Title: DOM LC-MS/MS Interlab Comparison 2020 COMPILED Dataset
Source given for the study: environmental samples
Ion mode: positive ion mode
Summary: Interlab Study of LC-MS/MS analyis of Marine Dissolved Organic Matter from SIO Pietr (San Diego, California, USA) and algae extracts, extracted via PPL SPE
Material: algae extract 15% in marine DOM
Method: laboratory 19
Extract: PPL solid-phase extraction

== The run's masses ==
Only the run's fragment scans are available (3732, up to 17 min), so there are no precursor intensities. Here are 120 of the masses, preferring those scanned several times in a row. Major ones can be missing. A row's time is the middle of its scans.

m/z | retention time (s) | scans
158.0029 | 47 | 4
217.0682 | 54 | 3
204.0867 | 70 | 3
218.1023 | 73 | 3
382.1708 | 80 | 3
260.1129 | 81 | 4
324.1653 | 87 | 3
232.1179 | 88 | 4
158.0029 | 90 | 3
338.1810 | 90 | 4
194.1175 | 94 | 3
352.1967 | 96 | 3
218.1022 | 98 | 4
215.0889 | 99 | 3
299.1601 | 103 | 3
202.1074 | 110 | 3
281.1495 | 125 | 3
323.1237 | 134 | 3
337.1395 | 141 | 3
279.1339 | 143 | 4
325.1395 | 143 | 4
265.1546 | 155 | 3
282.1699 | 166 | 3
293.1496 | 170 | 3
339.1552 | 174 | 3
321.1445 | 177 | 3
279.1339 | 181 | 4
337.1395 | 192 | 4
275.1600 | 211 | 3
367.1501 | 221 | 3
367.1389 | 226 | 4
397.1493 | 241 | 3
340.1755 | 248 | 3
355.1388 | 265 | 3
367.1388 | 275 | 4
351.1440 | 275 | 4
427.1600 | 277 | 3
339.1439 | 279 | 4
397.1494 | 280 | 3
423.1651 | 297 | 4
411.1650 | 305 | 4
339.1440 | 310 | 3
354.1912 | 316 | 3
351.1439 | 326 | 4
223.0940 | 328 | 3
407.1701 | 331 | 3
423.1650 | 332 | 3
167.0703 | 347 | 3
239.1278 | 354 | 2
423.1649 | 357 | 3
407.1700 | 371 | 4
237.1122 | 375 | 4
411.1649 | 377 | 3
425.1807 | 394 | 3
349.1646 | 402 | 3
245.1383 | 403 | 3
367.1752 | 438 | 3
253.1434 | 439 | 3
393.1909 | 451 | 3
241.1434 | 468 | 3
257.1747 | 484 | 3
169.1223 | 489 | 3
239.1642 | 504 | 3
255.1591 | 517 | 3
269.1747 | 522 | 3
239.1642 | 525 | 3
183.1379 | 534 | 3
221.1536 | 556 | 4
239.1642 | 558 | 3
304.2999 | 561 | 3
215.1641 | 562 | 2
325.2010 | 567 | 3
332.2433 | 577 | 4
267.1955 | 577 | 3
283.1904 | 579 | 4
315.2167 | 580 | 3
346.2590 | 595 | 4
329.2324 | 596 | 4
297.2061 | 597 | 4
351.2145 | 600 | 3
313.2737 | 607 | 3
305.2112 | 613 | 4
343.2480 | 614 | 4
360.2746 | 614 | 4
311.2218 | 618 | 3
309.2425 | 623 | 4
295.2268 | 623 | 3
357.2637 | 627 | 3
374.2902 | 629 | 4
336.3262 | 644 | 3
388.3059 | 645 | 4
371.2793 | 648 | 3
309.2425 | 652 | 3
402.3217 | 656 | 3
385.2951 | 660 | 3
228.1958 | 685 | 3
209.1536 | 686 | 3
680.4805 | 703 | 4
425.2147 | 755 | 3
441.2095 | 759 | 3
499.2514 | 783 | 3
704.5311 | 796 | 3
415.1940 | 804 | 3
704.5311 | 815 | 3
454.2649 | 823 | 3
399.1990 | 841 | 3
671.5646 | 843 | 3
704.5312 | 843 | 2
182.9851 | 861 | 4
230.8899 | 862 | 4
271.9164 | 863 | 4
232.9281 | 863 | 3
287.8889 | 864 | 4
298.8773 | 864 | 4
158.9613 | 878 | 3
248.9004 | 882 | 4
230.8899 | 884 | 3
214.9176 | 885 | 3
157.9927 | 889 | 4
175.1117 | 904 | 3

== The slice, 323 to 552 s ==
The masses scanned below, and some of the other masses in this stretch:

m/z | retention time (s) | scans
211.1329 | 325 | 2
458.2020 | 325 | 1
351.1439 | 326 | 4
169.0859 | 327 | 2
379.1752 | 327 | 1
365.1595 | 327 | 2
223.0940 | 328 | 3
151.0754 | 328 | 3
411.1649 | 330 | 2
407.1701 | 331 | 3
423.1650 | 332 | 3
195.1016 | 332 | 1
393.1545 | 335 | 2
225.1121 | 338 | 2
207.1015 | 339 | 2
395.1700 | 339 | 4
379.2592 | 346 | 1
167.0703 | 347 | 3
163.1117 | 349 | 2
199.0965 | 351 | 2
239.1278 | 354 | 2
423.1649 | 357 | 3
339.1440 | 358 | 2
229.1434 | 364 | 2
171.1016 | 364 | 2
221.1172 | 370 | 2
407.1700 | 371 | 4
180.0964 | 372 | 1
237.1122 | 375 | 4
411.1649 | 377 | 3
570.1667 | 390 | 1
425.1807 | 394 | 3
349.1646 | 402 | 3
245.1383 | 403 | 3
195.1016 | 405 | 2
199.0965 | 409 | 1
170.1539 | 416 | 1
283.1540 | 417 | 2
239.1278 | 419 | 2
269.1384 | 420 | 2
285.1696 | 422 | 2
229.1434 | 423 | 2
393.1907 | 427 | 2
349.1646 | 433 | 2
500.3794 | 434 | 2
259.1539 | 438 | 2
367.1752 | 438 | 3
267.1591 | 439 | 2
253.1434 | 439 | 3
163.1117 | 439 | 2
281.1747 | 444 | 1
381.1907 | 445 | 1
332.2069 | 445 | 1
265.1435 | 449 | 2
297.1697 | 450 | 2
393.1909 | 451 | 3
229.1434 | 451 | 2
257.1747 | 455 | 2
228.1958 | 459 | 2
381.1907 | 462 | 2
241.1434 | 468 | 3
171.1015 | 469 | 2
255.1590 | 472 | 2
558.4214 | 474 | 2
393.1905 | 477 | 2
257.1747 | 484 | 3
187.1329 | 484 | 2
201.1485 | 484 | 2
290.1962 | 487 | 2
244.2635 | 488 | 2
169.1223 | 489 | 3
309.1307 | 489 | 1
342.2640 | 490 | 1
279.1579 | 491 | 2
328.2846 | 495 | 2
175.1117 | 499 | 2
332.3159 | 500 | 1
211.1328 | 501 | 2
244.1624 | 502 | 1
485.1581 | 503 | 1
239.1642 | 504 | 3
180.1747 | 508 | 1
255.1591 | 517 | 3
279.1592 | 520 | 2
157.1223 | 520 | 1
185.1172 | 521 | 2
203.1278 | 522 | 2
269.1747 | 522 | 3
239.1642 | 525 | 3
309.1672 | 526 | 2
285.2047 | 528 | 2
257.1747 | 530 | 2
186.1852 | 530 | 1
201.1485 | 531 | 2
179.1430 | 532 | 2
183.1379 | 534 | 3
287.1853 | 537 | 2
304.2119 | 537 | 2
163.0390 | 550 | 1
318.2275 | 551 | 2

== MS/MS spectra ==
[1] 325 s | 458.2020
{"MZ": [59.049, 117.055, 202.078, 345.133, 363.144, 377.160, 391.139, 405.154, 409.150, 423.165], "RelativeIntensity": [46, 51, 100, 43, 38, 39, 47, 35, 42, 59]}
Tentative composition C21H32NO10+. Estimated probability 0.85.
Annotated peaks: 59.049 = C3H7O+; 117.055 = C5H9O3+; 345.133 = C19H21O6+; 363.144 = C19H23O7+; 377.160 = C20H25O7+; 391.139 = C20H23O8+; 405.154 = C21H25O8+; 409.150 = C20H25O9+; 423.165 = C21H27O9+

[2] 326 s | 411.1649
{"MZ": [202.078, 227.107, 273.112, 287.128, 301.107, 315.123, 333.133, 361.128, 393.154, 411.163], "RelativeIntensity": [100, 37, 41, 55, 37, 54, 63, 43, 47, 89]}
Likely formula C20H26O9 ([M+H]+, ion C20H27O9+). Estimated probability 0.90.
Annotated peaks: 227.107 = C15H15O2+; 273.112 = C16H17O4+; 287.128 = C17H19O4+; 301.107 = C17H17O5+; 315.123 = C18H19O5+; 333.133 = C18H21O6+; 361.128 = C19H21O7+; 393.154 = C20H25O8+; 411.163 = precursor

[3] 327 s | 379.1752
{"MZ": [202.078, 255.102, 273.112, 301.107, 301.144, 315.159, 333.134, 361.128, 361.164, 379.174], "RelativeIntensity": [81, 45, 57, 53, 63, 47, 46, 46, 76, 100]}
Likely formula C20H26O7 ([M+H]+, ion C20H27O7+). Estimated probability 0.95.
Annotated peaks: 273.112 = C16H17O4+; 301.107 = C17H17O5+; 301.144 = C18H21O4+; 315.159 = C19H23O4+; 333.134 = C18H21O6+; 361.164 = C20H25O6+; 379.174 = precursor

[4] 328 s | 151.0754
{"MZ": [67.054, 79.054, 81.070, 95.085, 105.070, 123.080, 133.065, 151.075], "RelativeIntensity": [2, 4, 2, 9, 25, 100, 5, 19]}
Ion formula C9H11O2+; adduct and structure open. Estimated probability 1.00.
Annotated peaks: 95.085 = C7H11+; 105.070 = C8H9+; 133.065 = C9H9O+; 151.075 = precursor

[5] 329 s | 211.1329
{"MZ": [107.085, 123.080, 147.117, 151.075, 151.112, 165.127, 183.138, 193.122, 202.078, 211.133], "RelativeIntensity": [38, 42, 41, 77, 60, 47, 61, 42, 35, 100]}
Ion formula C12H19O3+; adduct and structure open. Estimated probability 1.00.
Annotated peaks: 107.085 = C8H11+; 147.117 = C11H15+; 151.075 = C9H11O2+; 151.112 = C10H15O+; 165.127 = C11H17O+; 183.138 = C11H19O2+; 193.122 = C12H17O2+; 211.133 = precursor

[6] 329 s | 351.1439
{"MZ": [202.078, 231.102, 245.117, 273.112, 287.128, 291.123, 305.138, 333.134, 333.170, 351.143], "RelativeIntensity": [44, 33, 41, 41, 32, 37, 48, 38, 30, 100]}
Ion formula C18H23O7+; adduct and structure open. Estimated probability 1.00.
Annotated peaks: 231.102 = C14H15O3+; 245.117 = C15H17O3+; 273.112 = C16H17O4+; 287.128 = C17H19O4+; 291.123 = C16H19O5+; 305.138 = C17H21O5+; 333.134 = C18H21O6+; 351.143 = precursor

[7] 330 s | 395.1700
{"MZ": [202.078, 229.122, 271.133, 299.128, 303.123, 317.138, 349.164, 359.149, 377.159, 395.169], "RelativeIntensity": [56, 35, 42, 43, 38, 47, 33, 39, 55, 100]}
Likely formula C20H26O8 ([M+H]+, ion C20H27O8+). Estimated probability 0.95.
Annotated peaks: 229.122 = C15H17O2+; 271.133 = C17H19O3+; 299.128 = C18H19O4+; 303.123 = C17H19O5+; 317.138 = C18H21O5+; 349.164 = C19H25O6+; 359.149 = C20H23O6+; 377.159 = C20H25O7+; 395.169 = precursor

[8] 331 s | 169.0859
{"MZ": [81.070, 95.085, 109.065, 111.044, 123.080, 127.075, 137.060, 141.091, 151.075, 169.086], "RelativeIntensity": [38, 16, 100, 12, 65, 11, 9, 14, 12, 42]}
Level 3: related to the [M+H-H2O]+ ion of Vanylglycol, COc1cc(C(O)CO)ccc1O, with +H2 (+2.0157 Da). That gives C9H13O3+. The scaffold is a hypothesis.
Annotated peaks: 81.070 = C6H9+; 109.065 = C7H9O+; 111.044 = C6H7O2+; 127.075 = C7H11O2+; 137.060 = C8H9O2+; 151.075 = C9H11O2+; 169.086 = precursor

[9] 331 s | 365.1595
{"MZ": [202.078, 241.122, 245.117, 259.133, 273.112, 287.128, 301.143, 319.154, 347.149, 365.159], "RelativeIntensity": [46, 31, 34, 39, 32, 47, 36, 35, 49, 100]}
Ion formula C19H25O7+; adduct and structure open. Estimated probability 1.00.
Annotated peaks: 241.122 = C16H17O2+; 245.117 = C15H17O3+; 259.133 = C16H19O3+; 273.112 = C16H17O4+; 287.128 = C17H19O4+; 301.143 = C18H21O4+; 319.154 = C18H23O5+; 347.149 = C19H23O6+; 365.159 = precursor

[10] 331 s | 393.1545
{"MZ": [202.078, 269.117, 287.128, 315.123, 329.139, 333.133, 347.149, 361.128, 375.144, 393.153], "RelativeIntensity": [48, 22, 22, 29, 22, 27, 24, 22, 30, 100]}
The ion is best explained as C20H25O8+.
Annotated peaks: 269.117 = C17H17O3+; 287.128 = C17H19O4+; 315.123 = C18H19O5+; 329.139 = C19H21O5+; 333.133 = C18H21O6+; 347.149 = C19H23O6+; 361.128 = C19H21O7+; 375.144 = C20H23O7+; 393.153 = precursor

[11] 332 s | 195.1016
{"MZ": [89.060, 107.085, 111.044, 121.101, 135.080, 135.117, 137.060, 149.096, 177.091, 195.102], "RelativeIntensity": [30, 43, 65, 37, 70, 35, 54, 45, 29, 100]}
Ion formula C11H15O3+; adduct and structure open. Estimated probability 0.99.
Annotated peaks: 107.085 = C8H11+; 111.044 = C6H7O2+; 135.080 = C9H11O+; 137.060 = C8H9O2+; 149.096 = C10H13O+; 177.091 = C11H13O2+; 195.102 = precursor

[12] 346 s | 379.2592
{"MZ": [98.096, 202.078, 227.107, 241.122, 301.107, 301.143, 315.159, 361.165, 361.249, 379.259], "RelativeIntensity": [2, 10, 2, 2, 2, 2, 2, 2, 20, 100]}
Precursor loses H2O to 361.249. Formula candidates: C21H35N2O4+ 0.87. If right, neutral C21H34N2O4, [M+H]+. Under C21H35N2O4+: fragment formulas: 361.249 C21H33N2O3+, 98.096 C6H12N+.

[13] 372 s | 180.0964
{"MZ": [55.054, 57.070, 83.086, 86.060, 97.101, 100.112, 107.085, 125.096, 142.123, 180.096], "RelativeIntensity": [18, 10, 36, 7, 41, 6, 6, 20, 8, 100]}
By mass alone: 107.085 C8H11+.

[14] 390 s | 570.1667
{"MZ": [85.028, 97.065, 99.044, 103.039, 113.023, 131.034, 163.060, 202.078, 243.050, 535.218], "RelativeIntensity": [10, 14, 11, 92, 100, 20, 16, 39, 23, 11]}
Likely formula C21H28O17 ([M+NH4]+, ion C21H32NO17+). This scan alone may not settle the call. Estimated probability 0.83.
Annotated peaks: 85.028 = C4H5O2+; 97.065 = C6H9O+; 99.044 = C5H7O2+; 103.039 = C4H7O3+; 113.023 = C5H5O3+; 131.034 = C5H7O4+; 163.060 = C6H11O5+; 243.050 = C10H11O7+

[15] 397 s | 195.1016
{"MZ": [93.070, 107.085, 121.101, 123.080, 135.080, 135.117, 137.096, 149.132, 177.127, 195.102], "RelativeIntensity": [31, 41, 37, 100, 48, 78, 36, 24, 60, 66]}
Likely formula C11H14O3 ([M+H]+, ion C11H15O3+). Estimated probability 0.87.
Annotated peaks: 93.070 = C7H9+; 107.085 = C8H11+; 135.080 = C9H11O+; 137.096 = C9H13O+; 195.102 = precursor

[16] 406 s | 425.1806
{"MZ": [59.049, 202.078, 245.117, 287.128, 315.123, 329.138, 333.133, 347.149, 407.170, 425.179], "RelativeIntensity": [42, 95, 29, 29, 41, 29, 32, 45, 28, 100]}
Likely formula C21H28O9 ([M+H]+, ion C21H29O9+). Estimated probability 0.86.
Annotated peaks: 59.049 = C3H7O+; 245.117 = C15H17O3+; 287.128 = C17H19O4+; 315.123 = C18H19O5+; 329.138 = C19H21O5+; 333.133 = C18H21O6+; 347.149 = C19H23O6+; 407.170 = C21H27O8+; 425.179 = precursor

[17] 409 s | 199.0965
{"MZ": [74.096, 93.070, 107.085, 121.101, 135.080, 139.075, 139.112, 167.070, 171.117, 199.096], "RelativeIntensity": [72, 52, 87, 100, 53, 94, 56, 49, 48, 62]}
Likely formula C10H14O4 ([M+H]+, ion C10H15O4+). Estimated probability 0.82.
Annotated peaks: 93.070 = C7H9+; 107.085 = C8H11+; 135.080 = C9H11O+; 139.075 = C8H11O2+; 167.070 = C9H11O3+; 199.096 = precursor

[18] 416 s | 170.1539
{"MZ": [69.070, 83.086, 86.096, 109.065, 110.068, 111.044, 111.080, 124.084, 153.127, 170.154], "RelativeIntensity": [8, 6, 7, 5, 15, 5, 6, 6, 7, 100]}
Likely formula C10H19NO ([M+H]+, ion C10H20NO+). Estimated probability 0.77.
Annotated peaks: 69.070 = C5H9+; 83.086 = C6H11+; 86.096 = C5H12N+; 111.080 = C7H11O+; 153.127 = C10H17O+; 170.154 = precursor

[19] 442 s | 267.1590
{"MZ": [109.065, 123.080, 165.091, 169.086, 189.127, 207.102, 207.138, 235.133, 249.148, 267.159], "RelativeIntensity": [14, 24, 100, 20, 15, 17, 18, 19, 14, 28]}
Ion formula C15H23O4+; adduct and structure open. Estimated probability 1.00.
Annotated peaks: 109.065 = C7H9O+; 165.091 = C10H13O2+; 169.086 = C9H13O3+; 189.127 = C13H17O+; 207.102 = C12H15O3+; 207.138 = C13H19O2+; 235.133 = C14H19O3+; 249.148 = C15H21O3+; 267.159 = precursor

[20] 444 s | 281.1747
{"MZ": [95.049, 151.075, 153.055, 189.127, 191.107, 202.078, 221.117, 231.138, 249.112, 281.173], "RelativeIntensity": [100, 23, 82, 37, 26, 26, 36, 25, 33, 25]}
Likely formula C16H24O4 ([M+H]+, ion C16H25O4+). Estimated probability 0.72.
Annotated peaks: 95.049 = C6H7O+; 151.075 = C9H11O2+; 153.055 = C8H9O3+; 189.127 = C13H17O+; 191.107 = C12H15O2+; 221.117 = C13H17O3+; 231.138 = C15H19O2+; 281.173 = precursor

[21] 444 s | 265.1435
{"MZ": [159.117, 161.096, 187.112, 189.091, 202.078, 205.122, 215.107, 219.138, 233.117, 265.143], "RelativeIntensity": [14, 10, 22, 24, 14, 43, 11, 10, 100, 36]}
Ion formula C15H21O4+; adduct and structure open. Estimated probability 1.00.
Annotated peaks: 159.117 = C12H15+; 161.096 = C11H13O+; 187.112 = C13H15O+; 189.091 = C12H13O2+; 205.122 = C13H17O2+; 215.107 = C14H15O2+; 219.138 = C14H19O2+; 233.117 = C14H17O3+; 265.143 = precursor

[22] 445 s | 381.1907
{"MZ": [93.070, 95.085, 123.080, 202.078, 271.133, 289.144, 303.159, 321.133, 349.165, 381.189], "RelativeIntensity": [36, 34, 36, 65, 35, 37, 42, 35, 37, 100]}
Likely formula C20H28O7 ([M+H]+, ion C20H29O7+). Estimated probability 0.84.
Annotated peaks: 93.070 = C7H9+; 95.085 = C7H11+; 271.133 = C17H19O3+; 289.144 = C17H21O4+; 303.159 = C18H23O4+; 321.133 = C17H21O6+; 349.165 = C19H25O6+; 381.189 = precursor

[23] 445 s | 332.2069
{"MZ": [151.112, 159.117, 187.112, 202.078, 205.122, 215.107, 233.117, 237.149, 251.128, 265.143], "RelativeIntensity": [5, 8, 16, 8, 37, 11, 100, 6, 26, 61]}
Likely formula C16H26O6 ([M+NH4]+, ion C16H30NO6+). Estimated probability 0.99.
Annotated peaks: 151.112 = C10H15O+; 159.117 = C12H15+; 187.112 = C13H15O+; 205.122 = C13H17O2+; 215.107 = C14H15O2+; 233.117 = C14H17O3+; 237.149 = C14H21O3+; 251.128 = C14H19O4+; 265.143 = C15H21O4+

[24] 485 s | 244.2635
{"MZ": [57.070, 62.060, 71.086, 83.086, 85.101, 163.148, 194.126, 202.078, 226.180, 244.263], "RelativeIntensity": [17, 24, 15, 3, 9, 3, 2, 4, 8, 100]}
Likely formula C15H33NO ([M+H]+, ion C15H34NO+). Estimated probability 0.93.
Annotated peaks: 57.070 = C4H9+; 62.060 = C2H8NO+; 71.086 = C5H11+; 83.086 = C6H11+; 85.101 = C6H13+; 244.263 = precursor
Ranked candidates for C15H33NO [M+H]+: 15% 2-(tridecan-2-ylamino)ethanol, CCCCCCCCCCCC(C)NCCO; 85% not listed

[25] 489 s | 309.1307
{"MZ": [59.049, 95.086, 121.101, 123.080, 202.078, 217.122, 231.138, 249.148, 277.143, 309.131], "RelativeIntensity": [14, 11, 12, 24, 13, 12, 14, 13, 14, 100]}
Ion formula C14H22NaO6+; adduct and structure open. Another ion of the same compound would help confirm this. Estimated probability 0.98.
Annotated peaks: 59.049 = C3H7O+; 95.086 = C7H11+; 217.122 = C14H17O2+; 309.131 = precursor

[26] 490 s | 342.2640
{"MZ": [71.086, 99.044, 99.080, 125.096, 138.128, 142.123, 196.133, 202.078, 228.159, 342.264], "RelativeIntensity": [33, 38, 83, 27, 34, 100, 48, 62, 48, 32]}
Tentative composition C19H36NO4+. Estimated probability 0.89.
Annotated peaks: 71.086 = C5H11+; 99.044 = C5H7O2+; 99.080 = C6H11O+; 125.096 = C8H13O+; 138.128 = C9H16N+; 142.123 = C8H16NO+; 196.133 = C11H18NO2+; 228.159 = C12H22NO3+; 342.264 = precursor

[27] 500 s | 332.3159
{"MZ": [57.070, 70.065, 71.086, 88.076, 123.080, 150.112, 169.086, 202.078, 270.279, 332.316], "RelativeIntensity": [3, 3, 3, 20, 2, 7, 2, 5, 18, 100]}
Ion formula C19H42NO3+; adduct and structure open. Estimated probability 0.95.
Annotated peaks: 57.070 = C4H9+; 70.065 = C4H8N+; 71.086 = C5H11+; 88.076 = C4H10NO+; 150.112 = C6H16NO3+; 270.279 = C17H36NO+; 332.316 = precursor

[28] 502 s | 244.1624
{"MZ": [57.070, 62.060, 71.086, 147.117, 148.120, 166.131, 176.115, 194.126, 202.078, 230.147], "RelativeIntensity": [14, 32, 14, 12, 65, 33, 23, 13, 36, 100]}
Tentative composition C13H23O4+. The selected precursor is its M+1 isotope peak.

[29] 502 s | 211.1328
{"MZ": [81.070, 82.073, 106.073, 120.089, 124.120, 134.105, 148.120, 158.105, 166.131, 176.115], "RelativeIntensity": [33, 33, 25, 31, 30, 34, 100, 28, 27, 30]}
Likely formula C12H18O3 ([M+H]+, ion C12H19O3+). Some main peaks are unassigned, so the spectrum may be mixed.

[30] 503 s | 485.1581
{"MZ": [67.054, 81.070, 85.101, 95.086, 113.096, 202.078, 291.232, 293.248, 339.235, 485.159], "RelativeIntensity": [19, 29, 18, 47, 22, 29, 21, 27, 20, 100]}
Level 4: C24H30O8 | [M+K]+.
Annotated peaks: 67.054 = C5H7+; 81.070 = C6H9+; 85.101 = C6H13+; 95.086 = C7H11+; 113.096 = C7H13O+; 485.159 = precursor

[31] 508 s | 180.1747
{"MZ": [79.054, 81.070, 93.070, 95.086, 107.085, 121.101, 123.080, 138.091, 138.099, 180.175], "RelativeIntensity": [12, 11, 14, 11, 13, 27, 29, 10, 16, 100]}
Ion formula C12H22N+; adduct and structure open.

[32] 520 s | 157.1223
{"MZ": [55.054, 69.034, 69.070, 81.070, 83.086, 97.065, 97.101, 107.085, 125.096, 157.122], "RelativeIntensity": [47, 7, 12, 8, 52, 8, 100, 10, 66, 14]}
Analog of Azelaic acid (O=C(O)CCCCCCCC(=O)O); mass difference -31.9898, -O2. Ion C9H17O2+, neutral C9H16O2. Probably two oxygens fewer; the site is not known. The link is tentative.
Annotated peaks: 55.054 = C4H7+; 69.034 = C4H5O+; 69.070 = C5H9+; 81.070 = C6H9+; 83.086 = C6H11+; 97.101 = C7H13+; 107.085 = C8H11+; 125.096 = C8H13O+; 157.122 = precursor

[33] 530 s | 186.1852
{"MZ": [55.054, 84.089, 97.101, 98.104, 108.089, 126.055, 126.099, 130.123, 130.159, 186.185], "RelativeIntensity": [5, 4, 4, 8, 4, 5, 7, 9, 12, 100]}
Likely formula C11H23NO ([M+H]+, ion C11H24NO+).

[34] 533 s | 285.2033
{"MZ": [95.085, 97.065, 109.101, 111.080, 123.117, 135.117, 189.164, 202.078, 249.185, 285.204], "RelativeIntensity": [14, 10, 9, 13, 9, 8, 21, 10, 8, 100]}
Tentatively 2-[2-(2-octoxyethoxy)ethoxy]ethanol, CCCCCCCCOCCOCCOCCO (C14H30O4, [M+Na]+). Estimated probability 0.65. Likely class: Organooxygen compounds. Another ion of the same compound would help confirm this.
Annotated peaks: 95.085 = C7H11+; 97.065 = C6H9O+; 109.101 = C8H13+; 111.080 = C7H11O+; 123.117 = C9H15+; 135.117 = C10H15+; 189.164 = C14H21+; 285.204 = precursor

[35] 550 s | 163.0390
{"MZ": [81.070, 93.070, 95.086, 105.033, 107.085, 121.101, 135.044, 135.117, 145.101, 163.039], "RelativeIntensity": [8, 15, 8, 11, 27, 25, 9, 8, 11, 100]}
Ion formula C9H7O3+; adduct and structure open.

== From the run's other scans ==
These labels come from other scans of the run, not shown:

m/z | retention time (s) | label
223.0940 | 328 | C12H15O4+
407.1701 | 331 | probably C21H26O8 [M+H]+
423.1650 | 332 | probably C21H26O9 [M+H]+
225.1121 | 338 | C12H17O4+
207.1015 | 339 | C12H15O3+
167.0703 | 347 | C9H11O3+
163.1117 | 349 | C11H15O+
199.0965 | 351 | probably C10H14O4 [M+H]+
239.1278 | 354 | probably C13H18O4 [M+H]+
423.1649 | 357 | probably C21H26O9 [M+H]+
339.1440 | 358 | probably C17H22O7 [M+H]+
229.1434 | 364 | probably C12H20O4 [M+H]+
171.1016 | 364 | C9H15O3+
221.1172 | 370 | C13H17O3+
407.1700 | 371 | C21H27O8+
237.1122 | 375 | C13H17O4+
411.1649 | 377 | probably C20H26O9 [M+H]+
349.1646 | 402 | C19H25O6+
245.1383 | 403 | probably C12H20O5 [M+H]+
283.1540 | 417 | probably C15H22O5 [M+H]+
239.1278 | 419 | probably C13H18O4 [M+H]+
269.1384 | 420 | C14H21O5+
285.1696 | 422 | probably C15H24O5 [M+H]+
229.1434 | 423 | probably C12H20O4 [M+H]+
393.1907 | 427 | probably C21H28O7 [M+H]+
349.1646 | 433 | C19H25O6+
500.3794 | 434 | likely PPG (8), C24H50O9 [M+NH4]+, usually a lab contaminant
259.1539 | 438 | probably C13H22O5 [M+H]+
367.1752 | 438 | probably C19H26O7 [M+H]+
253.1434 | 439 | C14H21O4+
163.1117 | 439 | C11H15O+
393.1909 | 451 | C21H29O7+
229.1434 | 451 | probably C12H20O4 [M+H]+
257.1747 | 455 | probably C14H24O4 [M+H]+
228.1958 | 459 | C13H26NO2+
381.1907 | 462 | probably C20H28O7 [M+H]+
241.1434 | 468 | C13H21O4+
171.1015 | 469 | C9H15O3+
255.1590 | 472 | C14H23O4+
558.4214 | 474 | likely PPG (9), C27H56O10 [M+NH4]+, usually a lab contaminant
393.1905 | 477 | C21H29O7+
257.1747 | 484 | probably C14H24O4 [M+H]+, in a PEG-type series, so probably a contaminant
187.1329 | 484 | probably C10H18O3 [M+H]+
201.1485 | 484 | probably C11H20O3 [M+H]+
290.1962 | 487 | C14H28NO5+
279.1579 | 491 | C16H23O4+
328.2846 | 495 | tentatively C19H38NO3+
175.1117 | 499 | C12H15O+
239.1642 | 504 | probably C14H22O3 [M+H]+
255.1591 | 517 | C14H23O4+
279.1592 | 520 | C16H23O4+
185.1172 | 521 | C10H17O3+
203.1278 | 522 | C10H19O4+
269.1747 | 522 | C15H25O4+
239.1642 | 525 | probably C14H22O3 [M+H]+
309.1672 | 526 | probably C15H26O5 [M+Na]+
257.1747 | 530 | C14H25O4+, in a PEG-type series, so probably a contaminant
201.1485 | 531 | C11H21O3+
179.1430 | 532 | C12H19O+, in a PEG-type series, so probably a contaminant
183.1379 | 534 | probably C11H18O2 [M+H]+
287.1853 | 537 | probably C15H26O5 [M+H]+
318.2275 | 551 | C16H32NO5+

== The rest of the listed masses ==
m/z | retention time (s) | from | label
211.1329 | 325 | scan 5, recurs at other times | C12H19O3+ (perhaps background, or a peak's tail)
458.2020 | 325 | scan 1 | tentatively C21H32NO10+
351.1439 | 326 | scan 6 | C18H23O7+
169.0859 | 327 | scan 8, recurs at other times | C9H13O3+ (perhaps background, or a peak's tail)
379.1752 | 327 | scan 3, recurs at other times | probably C20H26O7 [M+H]+ (perhaps background, or a peak's tail)
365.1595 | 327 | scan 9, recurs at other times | C19H25O7+ (perhaps background, or a peak's tail)
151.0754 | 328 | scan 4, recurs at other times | C9H11O2+ (perhaps background, or a peak's tail)
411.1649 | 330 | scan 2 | probably C20H26O9 [M+H]+
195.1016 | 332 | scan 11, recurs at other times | C11H15O3+ (perhaps background, or a peak's tail)
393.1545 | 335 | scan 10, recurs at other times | C20H25O8+ (perhaps background, or a peak's tail)
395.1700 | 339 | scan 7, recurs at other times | probably C20H26O8 [M+H]+ (perhaps background, or a peak's tail)
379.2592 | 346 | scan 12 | unknown
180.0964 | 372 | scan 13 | unknown
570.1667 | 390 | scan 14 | probably C21H28O17 [M+NH4]+
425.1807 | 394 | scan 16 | probably C21H28O9 [M+H]+
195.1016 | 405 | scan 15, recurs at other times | probably C11H14O3 [M+H]+ (perhaps background, or a peak's tail)
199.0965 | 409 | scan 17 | probably C10H14O4 [M+H]+
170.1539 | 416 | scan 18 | probably C10H19NO [M+H]+
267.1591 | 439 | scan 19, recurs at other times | C15H23O4+ (perhaps background, or a peak's tail)
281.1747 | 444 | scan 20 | probably C16H24O4 [M+H]+
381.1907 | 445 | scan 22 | probably C20H28O7 [M+H]+
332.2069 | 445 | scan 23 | probably C16H26O6 [M+NH4]+
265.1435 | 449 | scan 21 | C15H21O4+
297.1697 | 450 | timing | probably [M+H-H2O]+ of the molecule that gives 332.2069 (C16H26O6)
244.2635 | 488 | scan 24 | probably C15H33NO [M+H]+
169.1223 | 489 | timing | probably [M+H-H2O]+ of the molecule that gives 187.1329 (C10H18O3)
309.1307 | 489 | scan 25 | probably C14H22NaO6+
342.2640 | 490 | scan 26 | tentatively C19H36NO4+
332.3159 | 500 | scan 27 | C19H42NO3+
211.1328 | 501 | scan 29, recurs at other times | probably C12H18O3 [M+H]+ (the spectrum may be mixed) (perhaps background, or a peak's tail)
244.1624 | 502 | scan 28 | perhaps an isotope peak of C13H23O4+
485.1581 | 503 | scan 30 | probably C24H30O8 [M+K]+
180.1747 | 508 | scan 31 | probably C12H22N+
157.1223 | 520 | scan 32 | C9H17O2+
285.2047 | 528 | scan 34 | tentatively 2-[2-(2-octoxyethoxy)ethoxy]ethanol, C14H30O4 [M+Na]+, usually a lab contaminant
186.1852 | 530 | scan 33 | probably C11H23NO [M+H]+
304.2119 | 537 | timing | probably [M+NH4]+ of the molecule that gives 287.1853 (C15H26O5)
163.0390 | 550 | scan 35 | probably C9H7O3+

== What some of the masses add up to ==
- At 445 s, 2 masses probably come from one molecule, C16H26O6: 332.2069 [M+NH4]+ and 297.1697 [M+H-H2O]+.
- At 484 s, 2 masses probably come from one molecule, C10H18O3: 187.1329 [M+H]+ and 169.1223 [M+H-H2O]+.
- At 537 s, 2 masses probably come from one molecule, C15H26O5: 287.1853 [M+H]+ and 304.2119 [M+NH4]+.